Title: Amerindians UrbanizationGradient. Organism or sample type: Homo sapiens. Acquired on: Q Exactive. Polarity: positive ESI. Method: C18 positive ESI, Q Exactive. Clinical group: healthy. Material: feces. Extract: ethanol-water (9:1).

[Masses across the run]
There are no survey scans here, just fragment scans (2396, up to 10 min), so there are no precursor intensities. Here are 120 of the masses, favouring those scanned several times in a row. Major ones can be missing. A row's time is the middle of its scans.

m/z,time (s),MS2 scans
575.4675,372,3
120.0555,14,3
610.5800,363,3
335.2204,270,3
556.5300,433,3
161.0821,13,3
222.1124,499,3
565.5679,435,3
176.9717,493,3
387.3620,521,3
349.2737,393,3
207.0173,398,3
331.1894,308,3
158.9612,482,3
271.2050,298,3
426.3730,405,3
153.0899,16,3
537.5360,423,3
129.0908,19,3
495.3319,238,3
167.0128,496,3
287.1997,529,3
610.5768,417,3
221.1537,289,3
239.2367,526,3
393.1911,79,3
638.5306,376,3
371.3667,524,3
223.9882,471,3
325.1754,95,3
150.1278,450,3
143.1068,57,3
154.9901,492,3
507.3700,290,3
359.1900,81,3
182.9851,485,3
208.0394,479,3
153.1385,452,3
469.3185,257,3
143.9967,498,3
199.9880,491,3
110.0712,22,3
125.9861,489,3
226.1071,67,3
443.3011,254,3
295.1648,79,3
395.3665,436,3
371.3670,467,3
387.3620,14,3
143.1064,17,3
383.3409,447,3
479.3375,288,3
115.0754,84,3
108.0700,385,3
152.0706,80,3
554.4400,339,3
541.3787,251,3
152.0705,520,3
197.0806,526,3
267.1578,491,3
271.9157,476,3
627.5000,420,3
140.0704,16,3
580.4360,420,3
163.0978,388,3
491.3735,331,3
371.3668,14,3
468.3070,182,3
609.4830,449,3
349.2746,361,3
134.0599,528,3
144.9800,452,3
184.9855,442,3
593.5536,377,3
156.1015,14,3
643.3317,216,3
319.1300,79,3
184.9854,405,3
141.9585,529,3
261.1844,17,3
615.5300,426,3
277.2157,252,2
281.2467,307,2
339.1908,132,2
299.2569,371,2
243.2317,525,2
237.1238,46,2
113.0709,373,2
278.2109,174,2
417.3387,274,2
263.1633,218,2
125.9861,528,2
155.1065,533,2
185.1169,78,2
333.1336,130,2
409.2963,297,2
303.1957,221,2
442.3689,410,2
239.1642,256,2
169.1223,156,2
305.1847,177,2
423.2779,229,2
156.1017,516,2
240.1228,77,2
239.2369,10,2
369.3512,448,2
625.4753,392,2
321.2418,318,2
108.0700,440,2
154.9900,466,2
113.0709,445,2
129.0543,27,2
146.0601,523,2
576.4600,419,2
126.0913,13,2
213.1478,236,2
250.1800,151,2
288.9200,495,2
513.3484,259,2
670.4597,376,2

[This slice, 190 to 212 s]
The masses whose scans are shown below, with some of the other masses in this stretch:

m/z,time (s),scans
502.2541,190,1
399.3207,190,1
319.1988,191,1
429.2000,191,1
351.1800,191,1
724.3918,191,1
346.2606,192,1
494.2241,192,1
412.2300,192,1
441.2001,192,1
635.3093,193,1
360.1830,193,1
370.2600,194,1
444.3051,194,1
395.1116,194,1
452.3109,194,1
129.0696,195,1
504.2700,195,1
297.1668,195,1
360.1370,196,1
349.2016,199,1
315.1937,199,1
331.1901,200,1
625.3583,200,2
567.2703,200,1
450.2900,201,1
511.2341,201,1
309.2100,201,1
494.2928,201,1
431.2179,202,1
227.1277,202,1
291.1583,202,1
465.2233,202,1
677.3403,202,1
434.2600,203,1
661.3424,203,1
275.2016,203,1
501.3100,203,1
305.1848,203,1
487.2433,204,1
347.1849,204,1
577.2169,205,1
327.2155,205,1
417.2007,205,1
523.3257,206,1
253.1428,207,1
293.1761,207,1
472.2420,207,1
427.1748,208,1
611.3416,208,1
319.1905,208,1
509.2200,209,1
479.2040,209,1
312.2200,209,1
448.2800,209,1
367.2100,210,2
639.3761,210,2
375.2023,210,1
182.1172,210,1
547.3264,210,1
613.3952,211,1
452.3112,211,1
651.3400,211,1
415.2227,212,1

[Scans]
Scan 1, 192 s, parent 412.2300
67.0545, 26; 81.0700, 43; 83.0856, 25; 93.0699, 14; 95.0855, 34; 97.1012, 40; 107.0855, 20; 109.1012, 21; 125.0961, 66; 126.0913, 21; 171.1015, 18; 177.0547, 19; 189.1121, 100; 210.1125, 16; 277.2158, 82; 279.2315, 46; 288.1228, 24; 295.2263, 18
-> Small ions: 109.1012 C8H13+, 107.0855 C8H11+, 97.1012 C7H13+, 95.0855 C7H11+, 93.0699 C7H9+, 83.0856 C6H11+, 81.0700 C6H9+, 67.0545 C5H7+. Candidate ion formulas, none certain: C21H34NO7+ 0.08. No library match.

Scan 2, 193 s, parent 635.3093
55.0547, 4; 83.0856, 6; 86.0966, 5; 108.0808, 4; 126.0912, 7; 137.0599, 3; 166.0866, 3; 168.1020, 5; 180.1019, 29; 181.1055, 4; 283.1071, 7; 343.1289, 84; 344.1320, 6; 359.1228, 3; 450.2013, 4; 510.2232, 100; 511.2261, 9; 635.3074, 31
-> Ion C34H43N4O8+, likely [M+H]+ of C34H42N4O8; structure open.
Annotated peaks: 55.0547: C4H7+ | 83.0856: C6H11+ | 86.0966: C5H12N+ | 126.0912: C7H12NO+ | 168.1020: C9H14NO2+ | 180.1019: C10H14NO2+ | 283.1071: C16H15N2O3+ | 343.1289: C18H19N2O5+ | 450.2013: C25H28N3O5+ | 510.2232: C27H32N3O7+ | 635.3074: C34H43N4O8+ (precursor)

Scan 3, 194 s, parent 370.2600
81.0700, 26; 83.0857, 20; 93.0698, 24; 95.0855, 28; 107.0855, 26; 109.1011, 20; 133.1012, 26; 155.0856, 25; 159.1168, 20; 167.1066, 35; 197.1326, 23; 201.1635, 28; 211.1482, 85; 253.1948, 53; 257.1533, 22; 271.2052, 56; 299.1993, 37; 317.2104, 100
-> Ion C20H36NO5+, likely [M+NH4]+ of C20H32O5; structure open. Class: Prenol lipids.
Annotated peaks: 81.0700: C6H9+ | 83.0857: C6H11+ | 93.0698: C7H9+ | 95.0855: C7H11+ | 107.0855: C8H11+ | 109.1011: C8H13+ | 133.1012: C10H13+ | 155.0856: C12H11+ | 159.1168: C12H15+ | 167.1066: C10H15O2+ | 197.1326: C15H17+ | 201.1635: C15H21+ | 253.1948: C19H25+ | 257.1533: C17H21O2+ | 271.2052: C19H27O+ | 299.1993: C20H27O2+ | 317.2104: C20H29O3+ (loss of 2 H2O + NH3)

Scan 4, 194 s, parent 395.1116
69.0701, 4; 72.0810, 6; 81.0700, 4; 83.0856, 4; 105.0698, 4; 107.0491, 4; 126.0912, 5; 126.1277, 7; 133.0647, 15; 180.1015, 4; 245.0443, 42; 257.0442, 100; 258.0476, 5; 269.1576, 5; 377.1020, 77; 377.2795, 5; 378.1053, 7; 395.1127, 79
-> Ion C22H19O7+, likely [M+H]+ of C22H18O7; structure open.
Annotated peaks: 83.0856: C6H11+ | 107.0491: C7H7O+ | 133.0647: C9H9O+ | 245.0443: C13H9O5+ | 257.0442: C14H9O5+ | 377.1020: C22H17O6+ (loss of H2O) | 395.1127: C22H19O7+ (precursor)

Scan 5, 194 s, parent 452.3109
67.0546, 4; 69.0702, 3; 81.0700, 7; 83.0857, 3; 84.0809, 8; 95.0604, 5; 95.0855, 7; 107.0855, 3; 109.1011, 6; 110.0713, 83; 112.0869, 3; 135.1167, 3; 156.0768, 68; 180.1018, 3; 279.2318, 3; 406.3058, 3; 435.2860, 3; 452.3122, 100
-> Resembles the [M+H-H2O]+ spectrum of His-CA (CC(CCC(=O)NC(Cc1c[nH]cn1)C(=O)O)C1CCC2C3C(O)CC4CC(O)CCC4(C)C3CC(O)C12C, m/z 528.3432); the precursor differs by -C6H4. That gives C24H42N3O5+. The formula is firmer than the structure.
Annotated peaks: 67.0546: C5H7+ | 69.0702: C5H9+ | 81.0700: C6H9+ | 83.0857: C6H11+ | 95.0604: C5H7N2+ | 95.0855: C7H11+ | 107.0855: C8H11+ | 109.1011: C8H13+ | 110.0713: C5H8N3+ | 112.0869: C5H10N3+ | 135.1167: C10H15+ | 156.0768: C6H10N3O2+ | 452.3122: C24H42N3O5+ (precursor)

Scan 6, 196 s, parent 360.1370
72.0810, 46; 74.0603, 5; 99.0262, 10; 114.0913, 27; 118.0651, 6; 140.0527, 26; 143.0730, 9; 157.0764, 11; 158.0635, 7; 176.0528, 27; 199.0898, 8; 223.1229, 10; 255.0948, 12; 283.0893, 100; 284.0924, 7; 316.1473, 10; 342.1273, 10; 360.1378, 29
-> Ion C18H22N3O3S+, likely [M+H]+ of C18H21N3O3S; structure open.
Annotated peaks: 72.0810: C4H10N+ | 74.0603: C3H8NO+ | 99.0262: C5H7S+ | 114.0913: C6H12NO+ | 118.0651: C8H8N+ | 140.0527: C7H10NS+ | 157.0764: C10H9N2+ | 158.0635: C7H12NOS+ | 176.0528: C10H10NS+ | 199.0898: C9H15N2OS+ | 223.1229: C15H15N2+ | 255.0948: C15H15N2S+ | 283.0893: C16H15N2OS+ (loss of C2H7NO2) | 316.1473: C17H22N3OS+ (loss of CO2) | 342.1273: C18H20N3O2S+ (loss of H2O) | 360.1378: C18H22N3O3S+ (precursor)

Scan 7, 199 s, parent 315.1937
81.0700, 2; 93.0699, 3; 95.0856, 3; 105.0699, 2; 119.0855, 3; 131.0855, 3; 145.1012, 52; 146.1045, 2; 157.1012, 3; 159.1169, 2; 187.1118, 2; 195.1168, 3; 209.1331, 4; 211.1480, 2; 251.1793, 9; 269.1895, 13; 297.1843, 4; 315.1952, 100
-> The ion is C20H27O3+.
Annotated peaks: 93.0699: C7H9+ | 95.0856: C7H11+ | 119.0855: C9H11+ | 131.0855: C10H11+ | 145.1012: C11H13+ | 157.1012: C12H13+ | 159.1169: C12H15+ | 187.1118: C13H15O+ | 195.1168: C15H15+ | 209.1331: C16H17+ | 211.1480: C16H19+ | 251.1793: C19H23+ (loss of CH2O2 + H2O) | 269.1895: C19H25O+ (loss of CH2O2) | 297.1843: C20H25O2+ (loss of H2O) | 315.1952: C20H27O3+ (precursor)

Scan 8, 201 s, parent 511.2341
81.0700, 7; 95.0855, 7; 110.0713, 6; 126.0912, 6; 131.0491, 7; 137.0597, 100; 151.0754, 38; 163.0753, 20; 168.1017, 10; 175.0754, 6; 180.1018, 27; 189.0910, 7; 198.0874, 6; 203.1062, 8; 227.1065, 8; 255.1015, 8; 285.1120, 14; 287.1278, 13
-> Tentative composition C29H35O8+.
Annotated peaks: 81.0700: C6H9+ | 95.0855: C7H11+ | 131.0491: C9H7O+ | 137.0597: C8H9O2+ | 151.0754: C9H11O2+ | 163.0753: C10H11O2+ | 175.0754: C11H11O2+ | 189.0910: C12H13O2+ | 203.1062: C13H15O2+ | 227.1065: C15H15O2+ | 255.1015: C16H15O3+ | 285.1120: C17H17O4+ | 287.1278: C17H19O4+

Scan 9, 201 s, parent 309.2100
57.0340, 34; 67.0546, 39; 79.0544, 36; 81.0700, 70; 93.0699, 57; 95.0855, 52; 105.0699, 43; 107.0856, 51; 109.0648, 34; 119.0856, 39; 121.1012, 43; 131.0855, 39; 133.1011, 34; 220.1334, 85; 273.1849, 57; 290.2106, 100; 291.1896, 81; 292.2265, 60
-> Small ions: 133.1011 C10H13+, 131.0855 C10H11+, 119.0856 C9H11+, 107.0856 C8H11+, 105.0699 C8H9+, 95.0855 C7H11+, 93.0699 C7H9+, 81.0700 C6H9+, 79.0544 C6H7+, 67.0546 C5H7+, 57.0340 C3H5O+. Formula: undetermined. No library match.

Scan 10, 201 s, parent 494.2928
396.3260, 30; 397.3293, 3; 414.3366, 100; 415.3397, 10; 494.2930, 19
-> Ion C27H44NO5S+, likely [M+H]+ of C27H43NO5S; structure open.
Annotated peaks: 396.3260: C27H42NO+ (loss of H2O4S) | 414.3366: C27H44NO2+ (loss of SO3) | 494.2930: C27H44NO5S+ (precursor)

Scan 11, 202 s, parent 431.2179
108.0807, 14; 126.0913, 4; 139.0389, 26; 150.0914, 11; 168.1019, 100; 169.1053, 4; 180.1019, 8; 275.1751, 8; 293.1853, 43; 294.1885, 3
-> Small ions: 108.0807 C7H10N+. Candidate ion formulas, none certain: C23H31N2O6+ 0.35. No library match.

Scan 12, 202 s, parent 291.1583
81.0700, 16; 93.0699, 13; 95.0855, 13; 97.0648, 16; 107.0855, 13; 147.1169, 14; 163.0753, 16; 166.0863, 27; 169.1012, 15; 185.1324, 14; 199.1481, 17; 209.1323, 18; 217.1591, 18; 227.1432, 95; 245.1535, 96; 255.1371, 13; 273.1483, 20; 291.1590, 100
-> Ion C17H23O4+, likely [M+H]+ of C17H22O4; structure open.
Annotated peaks: 81.0700: C6H9+ | 93.0699: C7H9+ | 95.0855: C7H11+ | 97.0648: C6H9O+ | 107.0855: C8H11+ | 147.1169: C11H15+ | 163.0753: C10H11O2+ | 169.1012: C13H13+ | 185.1324: C14H17+ | 199.1481: C15H19+ (loss of C2H4O4) | 209.1323: C16H17+ | 217.1591: C15H21O+ (loss of C2H2O3) | 227.1432: C16H19O+ (loss of CH2O2 + H2O) | 245.1535: C16H21O2+ (loss of CH2O2) | 255.1371: C17H19O2+ (loss of 2 H2O) | 273.1483: C17H21O3+ (loss of H2O) | 291.1590: C17H23O4+ (precursor)

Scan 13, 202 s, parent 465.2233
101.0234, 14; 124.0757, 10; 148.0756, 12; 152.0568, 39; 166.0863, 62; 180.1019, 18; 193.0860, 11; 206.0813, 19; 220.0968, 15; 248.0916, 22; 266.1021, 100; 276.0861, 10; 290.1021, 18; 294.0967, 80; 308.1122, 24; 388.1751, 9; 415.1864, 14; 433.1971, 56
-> Precursor loses CH4O to 433.1971. Small ions: 101.0234 C4H5O3+. Candidate ion formulas, none certain: C23H33N2O8+ 0.13. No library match.

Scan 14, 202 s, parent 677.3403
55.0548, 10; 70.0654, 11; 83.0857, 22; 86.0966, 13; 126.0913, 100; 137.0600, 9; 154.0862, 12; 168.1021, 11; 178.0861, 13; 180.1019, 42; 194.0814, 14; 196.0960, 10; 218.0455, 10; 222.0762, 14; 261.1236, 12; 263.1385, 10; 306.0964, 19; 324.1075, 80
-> Small ions: 86.0966 C5H12N+, 83.0857 C6H11+, 70.0654 C4H8N+, 55.0548 C4H7+. Formula: undetermined. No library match.

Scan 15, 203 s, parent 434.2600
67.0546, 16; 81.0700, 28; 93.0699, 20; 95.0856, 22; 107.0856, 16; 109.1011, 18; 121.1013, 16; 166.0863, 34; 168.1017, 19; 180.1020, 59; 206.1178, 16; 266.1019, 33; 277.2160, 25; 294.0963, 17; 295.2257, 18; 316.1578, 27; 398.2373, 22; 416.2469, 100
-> Ion C21H40NO6S+, likely [M+H]+ of C21H39NO6S; structure open. This scan alone may not settle the call.
Annotated peaks: 67.0546: C5H7+ | 81.0700: C6H9+ | 93.0699: C7H9+ | 95.0856: C7H11+ | 107.0856: C8H11+ | 109.1011: C8H13+ | 166.0863: C9H12NO2+ | 168.1017: C9H14NO2+ | 180.1020: C10H14NO2+ | 206.1178: C12H16NO2+ | 277.2160: C18H29O2+ | 295.2257: C18H31O3+ | 316.1578: C15H26NO4S+ | 398.2373: C21H36NO4S+ (loss of 2 H2O) | 416.2469: C21H38NO5S+ (loss of H2O)

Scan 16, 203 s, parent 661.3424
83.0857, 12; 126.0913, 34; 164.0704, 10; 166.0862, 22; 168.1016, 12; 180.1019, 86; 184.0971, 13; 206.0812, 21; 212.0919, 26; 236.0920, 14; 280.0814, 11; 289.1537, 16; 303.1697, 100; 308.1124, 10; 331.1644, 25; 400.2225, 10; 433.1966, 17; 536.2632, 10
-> Tentative composition C33H49N4O10+.
Annotated peaks: 83.0857: C6H11+ | 126.0913: C7H12NO+ | 164.0704: C9H10NO2+ | 166.0862: C9H12NO2+ | 168.1016: C9H14NO2+ | 180.1019: C10H14NO2+ | 184.0971: C9H14NO3+ | 206.0812: C11H12NO3+ | 212.0919: C10H14NO4+ | 236.0920: C12H14NO4+ | 280.0814: C13H14NO6+ | 289.1537: C16H21N2O3+ | 303.1697: C17H23N2O3+ | 308.1124: C15H18NO6+ | 331.1644: C18H23N2O4+ | 400.2225: C22H30N3O4+ | 433.1966: C22H29N2O7+

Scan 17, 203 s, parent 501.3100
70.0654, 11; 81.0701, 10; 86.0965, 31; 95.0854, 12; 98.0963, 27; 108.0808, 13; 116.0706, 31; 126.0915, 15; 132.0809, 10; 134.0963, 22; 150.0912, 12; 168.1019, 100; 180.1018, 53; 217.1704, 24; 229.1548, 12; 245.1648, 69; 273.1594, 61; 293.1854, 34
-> Small ions: 134.0963 C9H12N+, 132.0809 C9H10N+, 116.0706 C5H10NO2+, 108.0808 C7H10N+, 98.0963 C6H12N+, 95.0854 C7H11+, 86.0965 C5H12N+, 81.0701 C6H9+, 70.0654 C4H8N+. Often a marker: 86.0965 (leucine or isoleucine immonium); isomers are possible. Candidate ion formulas, none certain: C32H41N2O3+ 0.13. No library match.

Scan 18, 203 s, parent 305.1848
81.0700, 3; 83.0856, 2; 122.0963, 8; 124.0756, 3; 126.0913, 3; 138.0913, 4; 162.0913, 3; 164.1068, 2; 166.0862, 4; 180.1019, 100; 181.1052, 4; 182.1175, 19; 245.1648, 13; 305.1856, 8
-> Precursor loses C2H4O2 to 245.1648. Candidate ion formulas, none certain: C17H25N2O3+ 0.88. The first would be C17H24N2O3 as [M+H]+. Under C17H25N2O3+: peaks explained: 245.1648 C15H21N2O+, 182.1175 C10H16NO2+, 180.1019 C10H14NO2+, 166.0862 C9H12NO2+, 138.0913 C8H12NO+, 122.0963 C8H12N+. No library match.

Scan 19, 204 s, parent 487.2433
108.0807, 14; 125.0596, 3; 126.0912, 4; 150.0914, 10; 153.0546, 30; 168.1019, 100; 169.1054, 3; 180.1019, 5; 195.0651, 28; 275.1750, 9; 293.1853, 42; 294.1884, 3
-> Small ions: 108.0807 C7H10N+. Candidate ion formulas, none certain: C26H35N2O7+ 0.17. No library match.

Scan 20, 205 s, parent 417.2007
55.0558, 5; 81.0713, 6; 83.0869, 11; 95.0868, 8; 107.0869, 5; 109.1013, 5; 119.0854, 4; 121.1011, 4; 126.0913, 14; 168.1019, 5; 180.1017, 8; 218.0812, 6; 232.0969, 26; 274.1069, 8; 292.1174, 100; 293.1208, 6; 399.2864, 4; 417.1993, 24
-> Ion C22H29N2O6+, likely [M+H]+ of C22H28N2O6; structure open. This scan alone may not settle the call.
Annotated peaks: 95.0868: C7H11+ | 109.1013: C8H13+ | 119.0854: C9H11+ | 126.0913: C7H12NO+ | 168.1019: C9H14NO2+ | 180.1017: C10H14NO2+ | 218.0812: C12H12NO3+ | 232.0969: C13H14NO3+ | 274.1069: C15H16NO4+ | 292.1174: C15H18NO5+ | 417.1993: C22H29N2O6+ (precursor)

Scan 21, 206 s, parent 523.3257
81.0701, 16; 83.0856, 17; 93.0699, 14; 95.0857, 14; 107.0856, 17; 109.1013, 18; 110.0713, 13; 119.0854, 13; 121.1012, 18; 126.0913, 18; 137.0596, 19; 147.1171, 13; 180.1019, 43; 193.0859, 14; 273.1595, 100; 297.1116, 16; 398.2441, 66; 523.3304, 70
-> Small ions: 147.1171 C11H15+, 119.0854 C9H11+, 109.1013 C8H13+, 107.0856 C8H11+, 95.0857 C7H11+, 93.0699 C7H9+, 83.0856 C6H11+, 81.0701 C6H9+. Formula: undetermined. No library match.

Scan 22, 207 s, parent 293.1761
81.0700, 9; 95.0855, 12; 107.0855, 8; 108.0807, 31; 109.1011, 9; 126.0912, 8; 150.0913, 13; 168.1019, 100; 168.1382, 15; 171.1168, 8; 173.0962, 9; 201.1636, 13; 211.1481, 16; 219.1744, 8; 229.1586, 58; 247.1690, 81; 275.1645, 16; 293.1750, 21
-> Tentative composition C17H25O4+.
Annotated peaks: 81.0700: C6H9+ | 95.0855: C7H11+ | 107.0855: C8H11+ | 109.1011: C8H13+ | 171.1168: C13H15+ | 173.0962: C12H13O+ | 201.1636: C15H21+ (loss of C2H4O4) | 211.1481: C16H19+ | 219.1744: C15H23O+ (loss of C2H2O3) | 229.1586: C16H21O+ (loss of CH2O2 + H2O) | 247.1690: C16H23O2+ (loss of CH2O2) | 275.1645: C17H23O3+ (loss of H2O) | 293.1750: C17H25O4+ (precursor)

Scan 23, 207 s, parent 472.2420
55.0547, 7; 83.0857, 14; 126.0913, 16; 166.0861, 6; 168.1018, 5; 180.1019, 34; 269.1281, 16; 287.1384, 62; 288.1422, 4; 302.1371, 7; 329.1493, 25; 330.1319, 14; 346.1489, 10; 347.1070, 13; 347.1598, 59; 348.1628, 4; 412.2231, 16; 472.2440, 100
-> Tentative composition C25H34N3O6+.
Annotated peaks: 55.0547: C4H7+ | 83.0857: C6H11+ | 126.0913: C7H12NO+ | 166.0861: C9H12NO2+ | 168.1018: C9H14NO2+ | 180.1019: C10H14NO2+ | 269.1281: C16H17N2O2+ | 287.1384: C16H19N2O3+ | 329.1493: C18H21N2O4+ | 330.1319: C18H20NO5+ | 347.1598: C18H23N2O5+ | 412.2231: C23H30N3O4+ (loss of C2H4O2) | 472.2440: C25H34N3O6+ (precursor)

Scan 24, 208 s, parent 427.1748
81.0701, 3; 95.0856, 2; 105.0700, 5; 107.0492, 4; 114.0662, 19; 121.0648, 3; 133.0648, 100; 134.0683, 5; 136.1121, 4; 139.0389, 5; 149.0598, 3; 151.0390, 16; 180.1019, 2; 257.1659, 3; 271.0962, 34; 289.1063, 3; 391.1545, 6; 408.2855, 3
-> Small ions: 105.0700 C8H9+. Candidate ion formulas, none certain: C25H23N4O3+ 0.09. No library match. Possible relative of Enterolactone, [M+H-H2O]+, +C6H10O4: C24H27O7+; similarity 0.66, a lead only.

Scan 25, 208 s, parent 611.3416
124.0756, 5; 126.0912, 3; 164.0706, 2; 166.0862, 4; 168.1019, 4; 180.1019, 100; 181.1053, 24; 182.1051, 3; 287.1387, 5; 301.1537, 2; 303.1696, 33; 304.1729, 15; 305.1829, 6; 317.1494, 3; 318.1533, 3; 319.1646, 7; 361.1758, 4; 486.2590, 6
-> Ion C33H47N4O7+, likely [M+H]+ of C33H46N4O7; structure open. Class: Tetrapyrroles and derivatives.
Annotated peaks: 124.0756: C7H10NO+ | 180.1019: C10H14NO2+ | 287.1387: C16H19N2O3+ | 303.1696: C17H23N2O3+ | 305.1829: C12H25N4O5+ | 319.1646: C17H23N2O4+ | 486.2590: C26H36N3O6+

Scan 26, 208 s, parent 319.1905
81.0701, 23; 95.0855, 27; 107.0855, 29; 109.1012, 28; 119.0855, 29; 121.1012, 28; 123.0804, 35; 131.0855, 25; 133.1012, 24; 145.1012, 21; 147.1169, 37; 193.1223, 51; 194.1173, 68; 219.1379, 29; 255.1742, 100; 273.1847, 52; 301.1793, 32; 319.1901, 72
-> Ion C19H27O4+, likely [M+H]+ of C19H26O4; structure open.
Annotated peaks: 81.0701: C6H9+ | 95.0855: C7H11+ | 107.0855: C8H11+ | 109.1012: C8H13+ | 119.0855: C9H11+ | 123.0804: C8H11O+ | 131.0855: C10H11+ | 133.1012: C10H13+ | 145.1012: C11H13+ | 147.1169: C11H15+ | 193.1223: C12H17O2+ | 219.1379: C14H19O2+ | 255.1742: C18H23O+ (loss of CH2O2 + H2O) | 273.1847: C18H25O2+ (loss of CH2O2) | 301.1793: C19H25O3+ (loss of H2O) | 319.1901: C19H27O4+ (precursor)

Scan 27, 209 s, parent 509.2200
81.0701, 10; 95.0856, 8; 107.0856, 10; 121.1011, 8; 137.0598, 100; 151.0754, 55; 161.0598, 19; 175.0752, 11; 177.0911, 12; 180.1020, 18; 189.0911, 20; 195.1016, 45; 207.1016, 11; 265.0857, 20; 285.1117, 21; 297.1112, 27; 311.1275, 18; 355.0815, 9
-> Ion C29H33O8+, likely [M+H]+ of C29H32O8; structure open.
Annotated peaks: 81.0701: C6H9+ | 95.0856: C7H11+ | 107.0856: C8H11+ | 137.0598: C8H9O2+ | 151.0754: C9H11O2+ | 161.0598: C10H9O2+ | 175.0752: C11H11O2+ | 177.0911: C11H13O2+ | 189.0911: C12H13O2+ | 195.1016: C11H15O3+ | 207.1016: C12H15O3+ | 265.0857: C17H13O3+ | 285.1117: C17H17O4+ | 297.1112: C18H17O4+ | 311.1275: C19H19O4+ | 355.0815: C19H15O7+

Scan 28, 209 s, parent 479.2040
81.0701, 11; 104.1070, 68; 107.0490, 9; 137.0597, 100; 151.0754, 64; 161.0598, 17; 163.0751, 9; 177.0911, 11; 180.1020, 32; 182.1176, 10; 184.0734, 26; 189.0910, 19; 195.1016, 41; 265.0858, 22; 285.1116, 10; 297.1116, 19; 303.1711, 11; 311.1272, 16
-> The ion is C28H31O7+.
Annotated peaks: 81.0701: C6H9+ | 107.0490: C7H7O+ | 137.0597: C8H9O2+ | 151.0754: C9H11O2+ | 161.0598: C10H9O2+ | 163.0751: C10H11O2+ | 177.0911: C11H13O2+ | 189.0910: C12H13O2+ | 195.1016: C11H15O3+ | 265.0858: C17H13O3+ | 285.1116: C17H17O4+ | 297.1116: C18H17O4+ | 311.1272: C19H19O4+

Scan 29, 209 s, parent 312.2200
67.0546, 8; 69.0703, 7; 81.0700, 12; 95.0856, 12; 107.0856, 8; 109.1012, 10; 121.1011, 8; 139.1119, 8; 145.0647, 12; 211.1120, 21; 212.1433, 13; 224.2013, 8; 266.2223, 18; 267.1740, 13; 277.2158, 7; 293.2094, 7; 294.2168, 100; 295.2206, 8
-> Small ions: 109.1012 C8H13+, 107.0856 C8H11+, 95.0856 C7H11+, 81.0700 C6H9+, 69.0703 C5H9+, 67.0546 C5H7+. Formula: undetermined. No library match.

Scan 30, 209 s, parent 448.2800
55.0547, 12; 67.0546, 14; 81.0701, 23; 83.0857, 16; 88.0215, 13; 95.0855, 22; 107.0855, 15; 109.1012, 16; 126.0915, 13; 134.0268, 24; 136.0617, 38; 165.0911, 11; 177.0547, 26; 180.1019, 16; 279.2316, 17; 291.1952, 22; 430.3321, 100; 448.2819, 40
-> Small ions: 109.1012 C8H13+, 107.0855 C8H11+, 95.0855 C7H11+, 83.0857 C6H11+, 81.0701 C6H9+, 67.0546 C5H7+, 55.0547 C4H7+. Formula: undetermined. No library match.

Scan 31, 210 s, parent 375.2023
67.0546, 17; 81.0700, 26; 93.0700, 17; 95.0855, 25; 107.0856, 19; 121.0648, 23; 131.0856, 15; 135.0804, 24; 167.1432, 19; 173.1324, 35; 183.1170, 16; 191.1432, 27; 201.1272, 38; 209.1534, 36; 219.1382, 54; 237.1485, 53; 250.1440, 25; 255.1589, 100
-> Ion C18H31O8+, likely [M+H]+ of C18H30O8; structure open.
Annotated peaks: 67.0546: C5H7+ | 81.0700: C6H9+ | 93.0700: C7H9+ | 95.0855: C7H11+ | 107.0856: C8H11+ | 121.0648: C8H9O+ | 131.0856: C10H11+ | 135.0804: C9H11O+ | 167.1432: C11H19O+ | 173.1324: C13H17+ | 183.1170: C14H15+ | 191.1432: C13H19O+ | 201.1272: C14H17O+ | 209.1534: C13H21O2+ | 237.1485: C14H21O3+ | 255.1589: C14H23O4+

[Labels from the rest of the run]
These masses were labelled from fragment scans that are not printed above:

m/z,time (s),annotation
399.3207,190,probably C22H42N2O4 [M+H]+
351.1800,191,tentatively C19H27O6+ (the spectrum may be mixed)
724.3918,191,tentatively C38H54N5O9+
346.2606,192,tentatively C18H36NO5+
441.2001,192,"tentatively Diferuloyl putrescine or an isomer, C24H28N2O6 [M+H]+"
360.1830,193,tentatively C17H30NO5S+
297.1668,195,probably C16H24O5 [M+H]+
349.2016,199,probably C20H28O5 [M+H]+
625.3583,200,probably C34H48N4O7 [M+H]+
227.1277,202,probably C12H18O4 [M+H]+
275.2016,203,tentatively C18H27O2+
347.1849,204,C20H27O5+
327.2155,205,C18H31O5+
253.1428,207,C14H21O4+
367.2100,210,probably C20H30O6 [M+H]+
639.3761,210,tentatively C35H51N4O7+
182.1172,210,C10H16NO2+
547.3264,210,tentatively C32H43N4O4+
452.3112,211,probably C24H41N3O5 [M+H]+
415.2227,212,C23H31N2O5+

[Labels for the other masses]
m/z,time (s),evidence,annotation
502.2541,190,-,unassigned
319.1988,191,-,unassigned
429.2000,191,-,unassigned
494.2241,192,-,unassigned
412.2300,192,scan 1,unassigned
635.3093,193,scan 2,probably C34H42N4O8 [M+H]+
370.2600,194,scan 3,probably C20H32O5 [M+NH4]+
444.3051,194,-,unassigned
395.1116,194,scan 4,probably C22H18O7 [M+H]+
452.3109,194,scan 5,C24H42N3O5+
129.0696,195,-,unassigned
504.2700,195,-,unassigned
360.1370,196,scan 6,probably C18H21N3O3S [M+H]+
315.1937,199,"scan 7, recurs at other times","C20H27O3+ (perhaps background, or a peak's tail)"
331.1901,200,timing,probably [M+H-H2O]+ of the molecule that gives 349.2016 (C20H28O5)
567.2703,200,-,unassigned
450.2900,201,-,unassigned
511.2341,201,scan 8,tentatively C29H35O8+
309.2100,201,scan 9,unassigned
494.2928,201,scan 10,probably C27H43NO5S [M+H]+
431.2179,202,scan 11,unassigned
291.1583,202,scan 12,probably C17H22O4 [M+H]+
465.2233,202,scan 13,unassigned
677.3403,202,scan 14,unassigned
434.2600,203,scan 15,probably C21H39NO6S [M+H]+
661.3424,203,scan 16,tentatively C33H49N4O10+
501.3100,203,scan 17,unassigned
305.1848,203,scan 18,unassigned
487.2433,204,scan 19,unassigned
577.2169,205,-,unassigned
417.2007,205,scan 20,probably C22H28N2O6 [M+H]+
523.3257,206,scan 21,unassigned
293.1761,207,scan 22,tentatively C17H25O4+
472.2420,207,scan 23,tentatively C25H34N3O6+
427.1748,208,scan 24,unassigned
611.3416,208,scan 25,probably C33H46N4O7 [M+H]+
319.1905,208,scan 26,probably C19H26O4 [M+H]+
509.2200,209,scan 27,probably C29H32O8 [M+H]+
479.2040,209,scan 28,C28H31O7+
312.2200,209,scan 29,unassigned
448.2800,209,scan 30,unassigned
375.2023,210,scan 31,probably C18H30O8 [M+H]+
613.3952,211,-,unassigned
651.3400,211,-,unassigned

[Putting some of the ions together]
- At 199 s, 2 masses probably come from one molecule, C20H28O5: 349.2016 [M+H]+ and 331.1901 [M+H-H2O]+.